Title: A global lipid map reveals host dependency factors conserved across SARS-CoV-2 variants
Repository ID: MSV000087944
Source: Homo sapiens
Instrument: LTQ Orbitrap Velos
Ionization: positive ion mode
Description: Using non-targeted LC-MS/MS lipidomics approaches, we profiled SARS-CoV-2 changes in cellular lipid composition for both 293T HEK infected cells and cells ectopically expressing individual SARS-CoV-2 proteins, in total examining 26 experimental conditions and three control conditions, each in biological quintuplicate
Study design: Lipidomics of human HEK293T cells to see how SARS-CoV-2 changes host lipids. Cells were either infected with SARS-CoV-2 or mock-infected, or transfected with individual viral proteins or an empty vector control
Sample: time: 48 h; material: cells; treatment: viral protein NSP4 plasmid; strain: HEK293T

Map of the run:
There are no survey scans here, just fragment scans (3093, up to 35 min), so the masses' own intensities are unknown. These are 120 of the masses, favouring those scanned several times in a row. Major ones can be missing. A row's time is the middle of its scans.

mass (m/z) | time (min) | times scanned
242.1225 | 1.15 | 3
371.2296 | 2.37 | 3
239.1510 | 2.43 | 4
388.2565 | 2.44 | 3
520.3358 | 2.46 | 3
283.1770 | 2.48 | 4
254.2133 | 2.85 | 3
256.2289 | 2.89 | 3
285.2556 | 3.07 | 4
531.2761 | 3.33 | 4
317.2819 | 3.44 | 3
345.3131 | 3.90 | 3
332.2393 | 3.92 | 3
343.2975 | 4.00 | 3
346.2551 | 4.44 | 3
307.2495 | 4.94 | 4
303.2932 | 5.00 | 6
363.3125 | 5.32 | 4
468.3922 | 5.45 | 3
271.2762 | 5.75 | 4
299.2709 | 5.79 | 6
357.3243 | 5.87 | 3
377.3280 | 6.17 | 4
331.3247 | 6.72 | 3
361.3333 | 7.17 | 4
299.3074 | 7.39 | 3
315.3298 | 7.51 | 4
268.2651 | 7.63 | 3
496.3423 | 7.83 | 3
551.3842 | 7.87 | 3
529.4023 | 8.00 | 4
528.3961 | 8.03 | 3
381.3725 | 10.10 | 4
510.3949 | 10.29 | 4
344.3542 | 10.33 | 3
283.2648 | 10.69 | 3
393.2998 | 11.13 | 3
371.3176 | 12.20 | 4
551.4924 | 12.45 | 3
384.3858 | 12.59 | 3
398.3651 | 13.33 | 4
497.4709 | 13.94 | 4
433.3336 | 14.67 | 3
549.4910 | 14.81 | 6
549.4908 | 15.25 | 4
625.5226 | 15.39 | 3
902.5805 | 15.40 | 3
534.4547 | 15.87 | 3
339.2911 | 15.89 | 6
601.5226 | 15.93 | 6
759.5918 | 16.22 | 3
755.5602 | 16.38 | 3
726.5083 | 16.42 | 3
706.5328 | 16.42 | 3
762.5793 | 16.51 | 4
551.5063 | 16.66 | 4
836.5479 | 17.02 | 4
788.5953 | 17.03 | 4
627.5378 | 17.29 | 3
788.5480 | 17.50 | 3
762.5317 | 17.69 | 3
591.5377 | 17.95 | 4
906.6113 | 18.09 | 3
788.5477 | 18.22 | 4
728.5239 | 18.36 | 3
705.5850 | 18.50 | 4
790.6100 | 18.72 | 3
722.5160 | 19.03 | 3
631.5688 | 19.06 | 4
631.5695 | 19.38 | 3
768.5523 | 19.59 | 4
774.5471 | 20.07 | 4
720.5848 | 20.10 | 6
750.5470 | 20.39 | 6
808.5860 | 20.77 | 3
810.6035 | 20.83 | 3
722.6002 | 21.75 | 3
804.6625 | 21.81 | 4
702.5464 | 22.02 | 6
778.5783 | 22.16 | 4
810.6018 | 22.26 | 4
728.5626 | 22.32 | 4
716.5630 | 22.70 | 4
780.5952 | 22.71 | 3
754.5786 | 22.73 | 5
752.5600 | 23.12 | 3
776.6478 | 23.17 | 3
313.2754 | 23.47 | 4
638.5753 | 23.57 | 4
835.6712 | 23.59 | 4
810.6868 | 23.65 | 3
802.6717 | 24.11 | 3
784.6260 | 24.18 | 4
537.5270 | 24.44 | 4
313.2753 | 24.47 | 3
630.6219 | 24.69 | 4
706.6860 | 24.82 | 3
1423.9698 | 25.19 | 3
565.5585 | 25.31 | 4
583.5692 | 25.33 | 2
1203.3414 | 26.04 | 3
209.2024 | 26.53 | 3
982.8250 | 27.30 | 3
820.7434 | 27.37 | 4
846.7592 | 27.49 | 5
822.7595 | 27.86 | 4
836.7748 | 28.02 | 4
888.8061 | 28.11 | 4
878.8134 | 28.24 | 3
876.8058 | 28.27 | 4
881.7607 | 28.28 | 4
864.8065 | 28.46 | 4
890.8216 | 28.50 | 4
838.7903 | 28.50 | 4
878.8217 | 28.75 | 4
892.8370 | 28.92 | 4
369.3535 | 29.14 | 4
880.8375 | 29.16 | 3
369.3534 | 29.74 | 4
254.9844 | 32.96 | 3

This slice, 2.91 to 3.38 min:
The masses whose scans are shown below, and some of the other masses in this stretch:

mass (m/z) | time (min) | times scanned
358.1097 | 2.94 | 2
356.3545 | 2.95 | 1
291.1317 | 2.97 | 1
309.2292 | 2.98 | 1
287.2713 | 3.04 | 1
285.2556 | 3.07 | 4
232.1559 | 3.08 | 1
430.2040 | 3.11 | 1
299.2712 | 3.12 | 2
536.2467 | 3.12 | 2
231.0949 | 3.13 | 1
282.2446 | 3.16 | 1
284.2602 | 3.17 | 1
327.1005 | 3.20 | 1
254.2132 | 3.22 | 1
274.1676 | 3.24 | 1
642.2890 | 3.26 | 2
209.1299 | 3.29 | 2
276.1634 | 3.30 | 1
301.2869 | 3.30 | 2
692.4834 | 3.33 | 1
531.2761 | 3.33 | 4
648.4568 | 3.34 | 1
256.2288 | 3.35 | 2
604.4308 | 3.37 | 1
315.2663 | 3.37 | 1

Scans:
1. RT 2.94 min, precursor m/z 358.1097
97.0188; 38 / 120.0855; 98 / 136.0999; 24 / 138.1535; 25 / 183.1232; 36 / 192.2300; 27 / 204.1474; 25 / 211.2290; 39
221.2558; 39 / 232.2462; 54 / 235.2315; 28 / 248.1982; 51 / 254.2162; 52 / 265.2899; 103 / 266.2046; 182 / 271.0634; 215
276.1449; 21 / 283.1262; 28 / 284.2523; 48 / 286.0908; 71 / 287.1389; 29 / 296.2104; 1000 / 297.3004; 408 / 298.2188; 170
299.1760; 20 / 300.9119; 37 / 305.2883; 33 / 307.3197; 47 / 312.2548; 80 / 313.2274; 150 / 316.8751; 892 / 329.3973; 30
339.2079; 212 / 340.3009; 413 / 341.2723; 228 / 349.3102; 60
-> Best ion formula, uncertain: C16H22Cl2N3O2+. A better scan would help confirm this. Much of the strong signal is not assigned to this ion.

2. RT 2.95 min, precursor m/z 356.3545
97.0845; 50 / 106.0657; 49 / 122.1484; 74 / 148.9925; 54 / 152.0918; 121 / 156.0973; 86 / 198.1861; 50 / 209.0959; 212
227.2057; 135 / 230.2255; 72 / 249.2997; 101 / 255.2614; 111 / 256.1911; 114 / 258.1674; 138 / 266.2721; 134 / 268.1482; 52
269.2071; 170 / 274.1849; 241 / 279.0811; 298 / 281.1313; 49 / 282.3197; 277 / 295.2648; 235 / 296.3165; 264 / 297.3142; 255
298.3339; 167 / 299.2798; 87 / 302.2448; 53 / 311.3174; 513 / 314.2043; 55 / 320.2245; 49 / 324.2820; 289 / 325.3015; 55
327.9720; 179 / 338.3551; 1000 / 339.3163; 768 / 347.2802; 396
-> Best ion formula, uncertain: C22H46NO2+. Much of the strong signal is not assigned to this ion.

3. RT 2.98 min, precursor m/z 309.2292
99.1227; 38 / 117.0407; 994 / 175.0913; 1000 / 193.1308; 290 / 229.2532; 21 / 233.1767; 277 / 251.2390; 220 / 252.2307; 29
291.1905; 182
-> Best ion formula, uncertain: C15H33O6+. A better scan would help confirm this. Much of the strong signal is not assigned to this ion.

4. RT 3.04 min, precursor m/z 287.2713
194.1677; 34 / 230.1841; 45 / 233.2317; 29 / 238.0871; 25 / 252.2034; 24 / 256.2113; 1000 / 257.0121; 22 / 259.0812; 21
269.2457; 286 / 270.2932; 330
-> Best ion formula, uncertain: C16H35N2O2+. A better scan would help confirm this. Much of the strong signal is not assigned to this ion.

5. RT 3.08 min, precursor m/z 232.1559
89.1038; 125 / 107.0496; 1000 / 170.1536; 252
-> Composition C11H22NO4+; not identified further. (p = 0.90).
Peak formulas, by exact mass:
- 107.0496 C7H7O+

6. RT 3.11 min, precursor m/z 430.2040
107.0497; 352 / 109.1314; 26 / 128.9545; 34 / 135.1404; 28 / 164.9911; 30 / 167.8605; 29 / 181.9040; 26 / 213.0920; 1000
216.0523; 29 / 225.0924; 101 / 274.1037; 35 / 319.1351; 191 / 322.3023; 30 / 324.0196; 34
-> Ion C27H28NO4+, likely [M+NH4]+ of C27H24O4; structure open. (p = 0.95).
Peak formulas, by exact mass:
- 107.0497 C7H7O+
- 213.0920 C14H13O2+
- 225.0924 C15H13O2+
- 319.1351 C21H19O3+
Structure candidates for C27H24O4 [M+NH4]+, most likely first:
- Oc1ccccc1Cc1cccc(Cc2cccc(Cc3ccccc3O)c2O)c1O 25%
- Oc1ccc(Cc2cc(Cc3ccc(O)c(Cc4ccc(O)cc4)c3)ccc2O)cc1 14%
- Oc1ccccc1Cc1ccc(O)c(Cc2cc(Cc3ccccc3O)ccc2O)c1 5%
- Oc1ccc(Cc2ccc(O)c(Cc3cc(Cc4ccc(O)cc4)ccc3O)c2)cc1 4%
- none of these 52%

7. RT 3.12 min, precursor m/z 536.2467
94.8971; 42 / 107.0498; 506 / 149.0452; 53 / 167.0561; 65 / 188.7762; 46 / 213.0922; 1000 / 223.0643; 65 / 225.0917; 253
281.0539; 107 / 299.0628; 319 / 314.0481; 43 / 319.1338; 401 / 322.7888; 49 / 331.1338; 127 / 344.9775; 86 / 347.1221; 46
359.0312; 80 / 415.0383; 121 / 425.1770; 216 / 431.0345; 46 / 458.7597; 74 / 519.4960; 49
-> Fragments with one fitting formula: 149.0452 C5H9O5+, 107.0498 C7H7O+. Formula: undetermined. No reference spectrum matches.

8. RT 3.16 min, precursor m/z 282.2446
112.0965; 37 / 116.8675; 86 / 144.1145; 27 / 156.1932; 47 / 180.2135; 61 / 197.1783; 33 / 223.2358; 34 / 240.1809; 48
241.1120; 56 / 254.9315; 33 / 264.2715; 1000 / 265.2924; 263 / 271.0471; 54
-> Best ion formula, uncertain: C17H32NO2+. A better scan would help confirm this. Much of the strong signal is not assigned to this ion.

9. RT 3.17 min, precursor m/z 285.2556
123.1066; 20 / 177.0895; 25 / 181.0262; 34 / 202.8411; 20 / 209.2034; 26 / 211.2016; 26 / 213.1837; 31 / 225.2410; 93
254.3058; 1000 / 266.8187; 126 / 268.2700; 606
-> Best ion formula, uncertain: C16H33N2O2+. A better scan would help confirm this. Much of the strong signal is not assigned to this ion.

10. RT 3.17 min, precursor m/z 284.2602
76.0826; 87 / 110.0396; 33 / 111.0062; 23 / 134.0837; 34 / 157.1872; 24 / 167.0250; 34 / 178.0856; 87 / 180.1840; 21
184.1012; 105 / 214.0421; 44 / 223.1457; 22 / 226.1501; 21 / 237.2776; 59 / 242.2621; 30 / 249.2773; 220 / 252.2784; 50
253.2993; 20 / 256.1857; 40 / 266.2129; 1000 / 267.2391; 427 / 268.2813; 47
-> Best ion formula, uncertain: C17H34NO2+. Much of the strong signal is not assigned to this ion.

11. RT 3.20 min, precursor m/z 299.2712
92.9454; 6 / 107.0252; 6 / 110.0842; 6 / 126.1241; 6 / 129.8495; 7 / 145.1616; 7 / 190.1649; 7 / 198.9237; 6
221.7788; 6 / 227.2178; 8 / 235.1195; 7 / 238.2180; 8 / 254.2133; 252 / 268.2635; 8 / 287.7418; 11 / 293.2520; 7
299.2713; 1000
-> Best ion formula, uncertain: C17H35N2O2+. A better scan would help confirm this. (p = 0.75).
Peak formulas, by exact mass:
- 254.2133 C15H28NO2+ (loss of C2H7N)
- 299.2713 C17H35N2O2+ (precursor)

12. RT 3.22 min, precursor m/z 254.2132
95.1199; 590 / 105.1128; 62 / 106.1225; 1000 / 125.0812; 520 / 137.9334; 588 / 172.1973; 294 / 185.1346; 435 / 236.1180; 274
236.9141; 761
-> Best ion formula, uncertain: C15H28NO2+. A better scan would help confirm this. Much of the strong signal is not assigned to this ion.

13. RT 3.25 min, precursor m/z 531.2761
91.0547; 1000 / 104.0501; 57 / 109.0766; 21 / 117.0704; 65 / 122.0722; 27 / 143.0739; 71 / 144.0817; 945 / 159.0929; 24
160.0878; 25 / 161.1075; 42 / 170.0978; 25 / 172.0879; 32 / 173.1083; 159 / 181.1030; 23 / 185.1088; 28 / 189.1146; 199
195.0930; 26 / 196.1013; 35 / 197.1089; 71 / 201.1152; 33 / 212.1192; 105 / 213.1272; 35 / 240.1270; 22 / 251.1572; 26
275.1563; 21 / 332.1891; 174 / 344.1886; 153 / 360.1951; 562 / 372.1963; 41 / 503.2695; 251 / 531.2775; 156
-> [M+H]+ of C30H30N10; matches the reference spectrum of c1ccc(Cn2cc(CN(Cc3cn(Cc4ccccc4)nn3)Cc3cn(Cc4ccccc4)nn3)nn2)cc1.
Peak formulas, by exact mass:
- 91.0547 C7H7+ benzyl/tropylium
- 104.0501 C7H6N+
- 109.0766 C6H9N2+
- 117.0704 C9H9+
- 122.0722 C6H8N3+
- 144.0817 C10H10N+
- 159.0929 C10H11N2+
- 160.0878 C9H10N3+ from *c1cn(Cc2ccccc2)nn1
- 161.1075 C10H13N2+
- 170.0978 C12H12N+
- 172.0879 C10H10N3+ from *Cc1cn(Cc2ccccc2)nn1
- 173.1083 C11H13N2+
- 181.1030 C14H13+
- 185.1088 C12H13N2+
- 189.1146 C10H13N4+
- 195.0930 C13H11N2+
- 197.1089 C13H13N2+
- 201.1152 C11H13N4+
- 212.1192 C13H14N3+
- 275.1563 C19H19N2+
- 332.1891 C20H22N5+
- 344.1886 C21H22N5+
- 360.1951 C20H22N7+ from *N(Cc1cn(Cc2ccccc2)nn1)Cc1cn(Cc2ccccc2)nn1
- 372.1963 C21H22N7+ from *CN(Cc1cn(Cc2ccccc2)nn1)Cc1cn(Cc2ccccc2)nn1
- 531.2775 C30H31N10+ (precursor)

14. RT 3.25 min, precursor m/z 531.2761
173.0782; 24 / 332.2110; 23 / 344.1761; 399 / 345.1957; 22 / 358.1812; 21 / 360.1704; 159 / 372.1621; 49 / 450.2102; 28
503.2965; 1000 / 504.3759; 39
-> Composition C30H31N10+; not identified further. A better scan would help confirm this. Much of the strong signal is not assigned to this ion.

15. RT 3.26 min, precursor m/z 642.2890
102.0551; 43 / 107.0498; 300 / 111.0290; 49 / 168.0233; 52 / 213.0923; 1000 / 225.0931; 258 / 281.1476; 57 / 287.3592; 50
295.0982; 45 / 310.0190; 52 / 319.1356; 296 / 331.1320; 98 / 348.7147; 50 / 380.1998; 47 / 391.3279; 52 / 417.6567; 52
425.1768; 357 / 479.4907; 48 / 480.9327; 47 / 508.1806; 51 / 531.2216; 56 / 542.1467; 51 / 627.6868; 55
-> Best ion formula, uncertain: C41H40NO6+. (p = 0.51).
Peak formulas, by exact mass:
- 107.0498 C7H7O+
- 111.0290 C2H7O5+
- 213.0923 C14H13O2+
- 225.0931 C15H13O2+
- 295.0982 C18H15O4+
- 319.1356 C21H19O3+
- 425.1768 C28H25O4+
- 531.2216 C35H31O5+
Structure candidates for C41H36O6 [M+NH4]+, most likely first:
- Oc1ccc(Cc2cc(Cc3cc(Cc4ccc(O)cc4)c(O)c(Cc4ccc(O)cc4)c3)cc(Cc3ccc(O)cc3)c2O)cc1 34%
- none of these 66%

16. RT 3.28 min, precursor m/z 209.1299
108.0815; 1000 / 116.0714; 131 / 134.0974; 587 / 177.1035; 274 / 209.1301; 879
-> Best ion formula, uncertain: C11H17N2O2+. (p = 0.71).
Peak formulas, by exact mass:
- 108.0815 C7H10N+
- 116.0714 C5H10NO2+ (loss of C6H7N)
- 134.0974 C9H12N+ (loss of C2H5NO2)
- 177.1035 C10H13N2O+ (loss of CH4O)
- 209.1301 C11H17N2O2+ (precursor)

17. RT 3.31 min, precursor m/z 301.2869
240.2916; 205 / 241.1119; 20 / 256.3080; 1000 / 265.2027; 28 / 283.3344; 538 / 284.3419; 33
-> Composition C17H37N2O2+; not identified further. A better scan would help confirm this. Much of the strong signal is not assigned to this ion.

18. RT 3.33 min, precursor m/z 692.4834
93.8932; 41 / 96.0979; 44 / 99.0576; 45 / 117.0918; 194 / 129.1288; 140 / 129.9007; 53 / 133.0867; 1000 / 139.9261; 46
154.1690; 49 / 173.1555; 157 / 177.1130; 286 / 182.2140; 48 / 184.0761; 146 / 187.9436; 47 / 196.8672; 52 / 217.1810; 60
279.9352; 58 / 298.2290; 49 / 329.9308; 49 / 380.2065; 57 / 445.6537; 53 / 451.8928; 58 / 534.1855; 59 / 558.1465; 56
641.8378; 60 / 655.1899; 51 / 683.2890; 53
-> Fragments with one fitting formula: 133.0867 C6H13O3+, 117.0918 C6H13O2+. Formula: undetermined. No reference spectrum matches.

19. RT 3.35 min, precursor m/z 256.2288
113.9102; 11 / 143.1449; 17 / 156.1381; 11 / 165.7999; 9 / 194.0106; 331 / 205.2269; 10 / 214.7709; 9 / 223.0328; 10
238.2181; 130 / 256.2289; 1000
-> Composition C15H30NO2+; not identified further. A better scan would help confirm this.

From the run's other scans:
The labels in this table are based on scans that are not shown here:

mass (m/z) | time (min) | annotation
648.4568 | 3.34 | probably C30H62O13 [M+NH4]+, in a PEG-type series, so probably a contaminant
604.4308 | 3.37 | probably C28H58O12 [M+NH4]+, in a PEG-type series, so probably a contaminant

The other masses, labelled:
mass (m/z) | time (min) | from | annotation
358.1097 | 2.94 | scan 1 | tentatively C16H22Cl2N3O2+ (the spectrum may be mixed)
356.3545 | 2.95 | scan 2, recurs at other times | tentatively C22H46NO2+ (the spectrum may be mixed) (perhaps background, or a peak's tail)
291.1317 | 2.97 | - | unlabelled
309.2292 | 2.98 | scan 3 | tentatively C15H33O6+ (the spectrum may be mixed)
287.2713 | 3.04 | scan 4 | tentatively C16H35N2O2+ (the spectrum may be mixed)
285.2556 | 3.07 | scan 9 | tentatively C16H33N2O2+ (the spectrum may be mixed)
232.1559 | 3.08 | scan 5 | C11H22NO4+
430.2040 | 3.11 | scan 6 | probably C27H24O4 [M+NH4]+
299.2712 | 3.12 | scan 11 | tentatively C17H35N2O2+
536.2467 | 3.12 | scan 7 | unlabelled
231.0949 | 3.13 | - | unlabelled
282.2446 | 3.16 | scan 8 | tentatively C17H32NO2+ (the spectrum may be mixed)
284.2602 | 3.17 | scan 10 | tentatively C17H34NO2+ (the spectrum may be mixed)
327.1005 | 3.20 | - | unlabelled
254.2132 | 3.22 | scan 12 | tentatively C15H28NO2+ (the spectrum may be mixed)
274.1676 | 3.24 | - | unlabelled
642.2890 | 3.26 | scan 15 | tentatively C41H40NO6+
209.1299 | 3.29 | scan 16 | tentatively C11H17N2O2+
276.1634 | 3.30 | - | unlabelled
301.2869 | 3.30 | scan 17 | probably C17H37N2O2+ (the spectrum may be mixed)
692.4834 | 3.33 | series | likely a PEG-type polymer or detergent, in a series with steps of C2H4O
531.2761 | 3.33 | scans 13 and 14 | putatively c1ccc(Cn2cc(CN(Cc3cn(Cc4ccccc4)nn3)Cc3cn(Cc4ccccc4)nn3)nn2)cc1, C30H30N10 [M+H]+, usually a lab contaminant
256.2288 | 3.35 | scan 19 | probably C15H30NO2+
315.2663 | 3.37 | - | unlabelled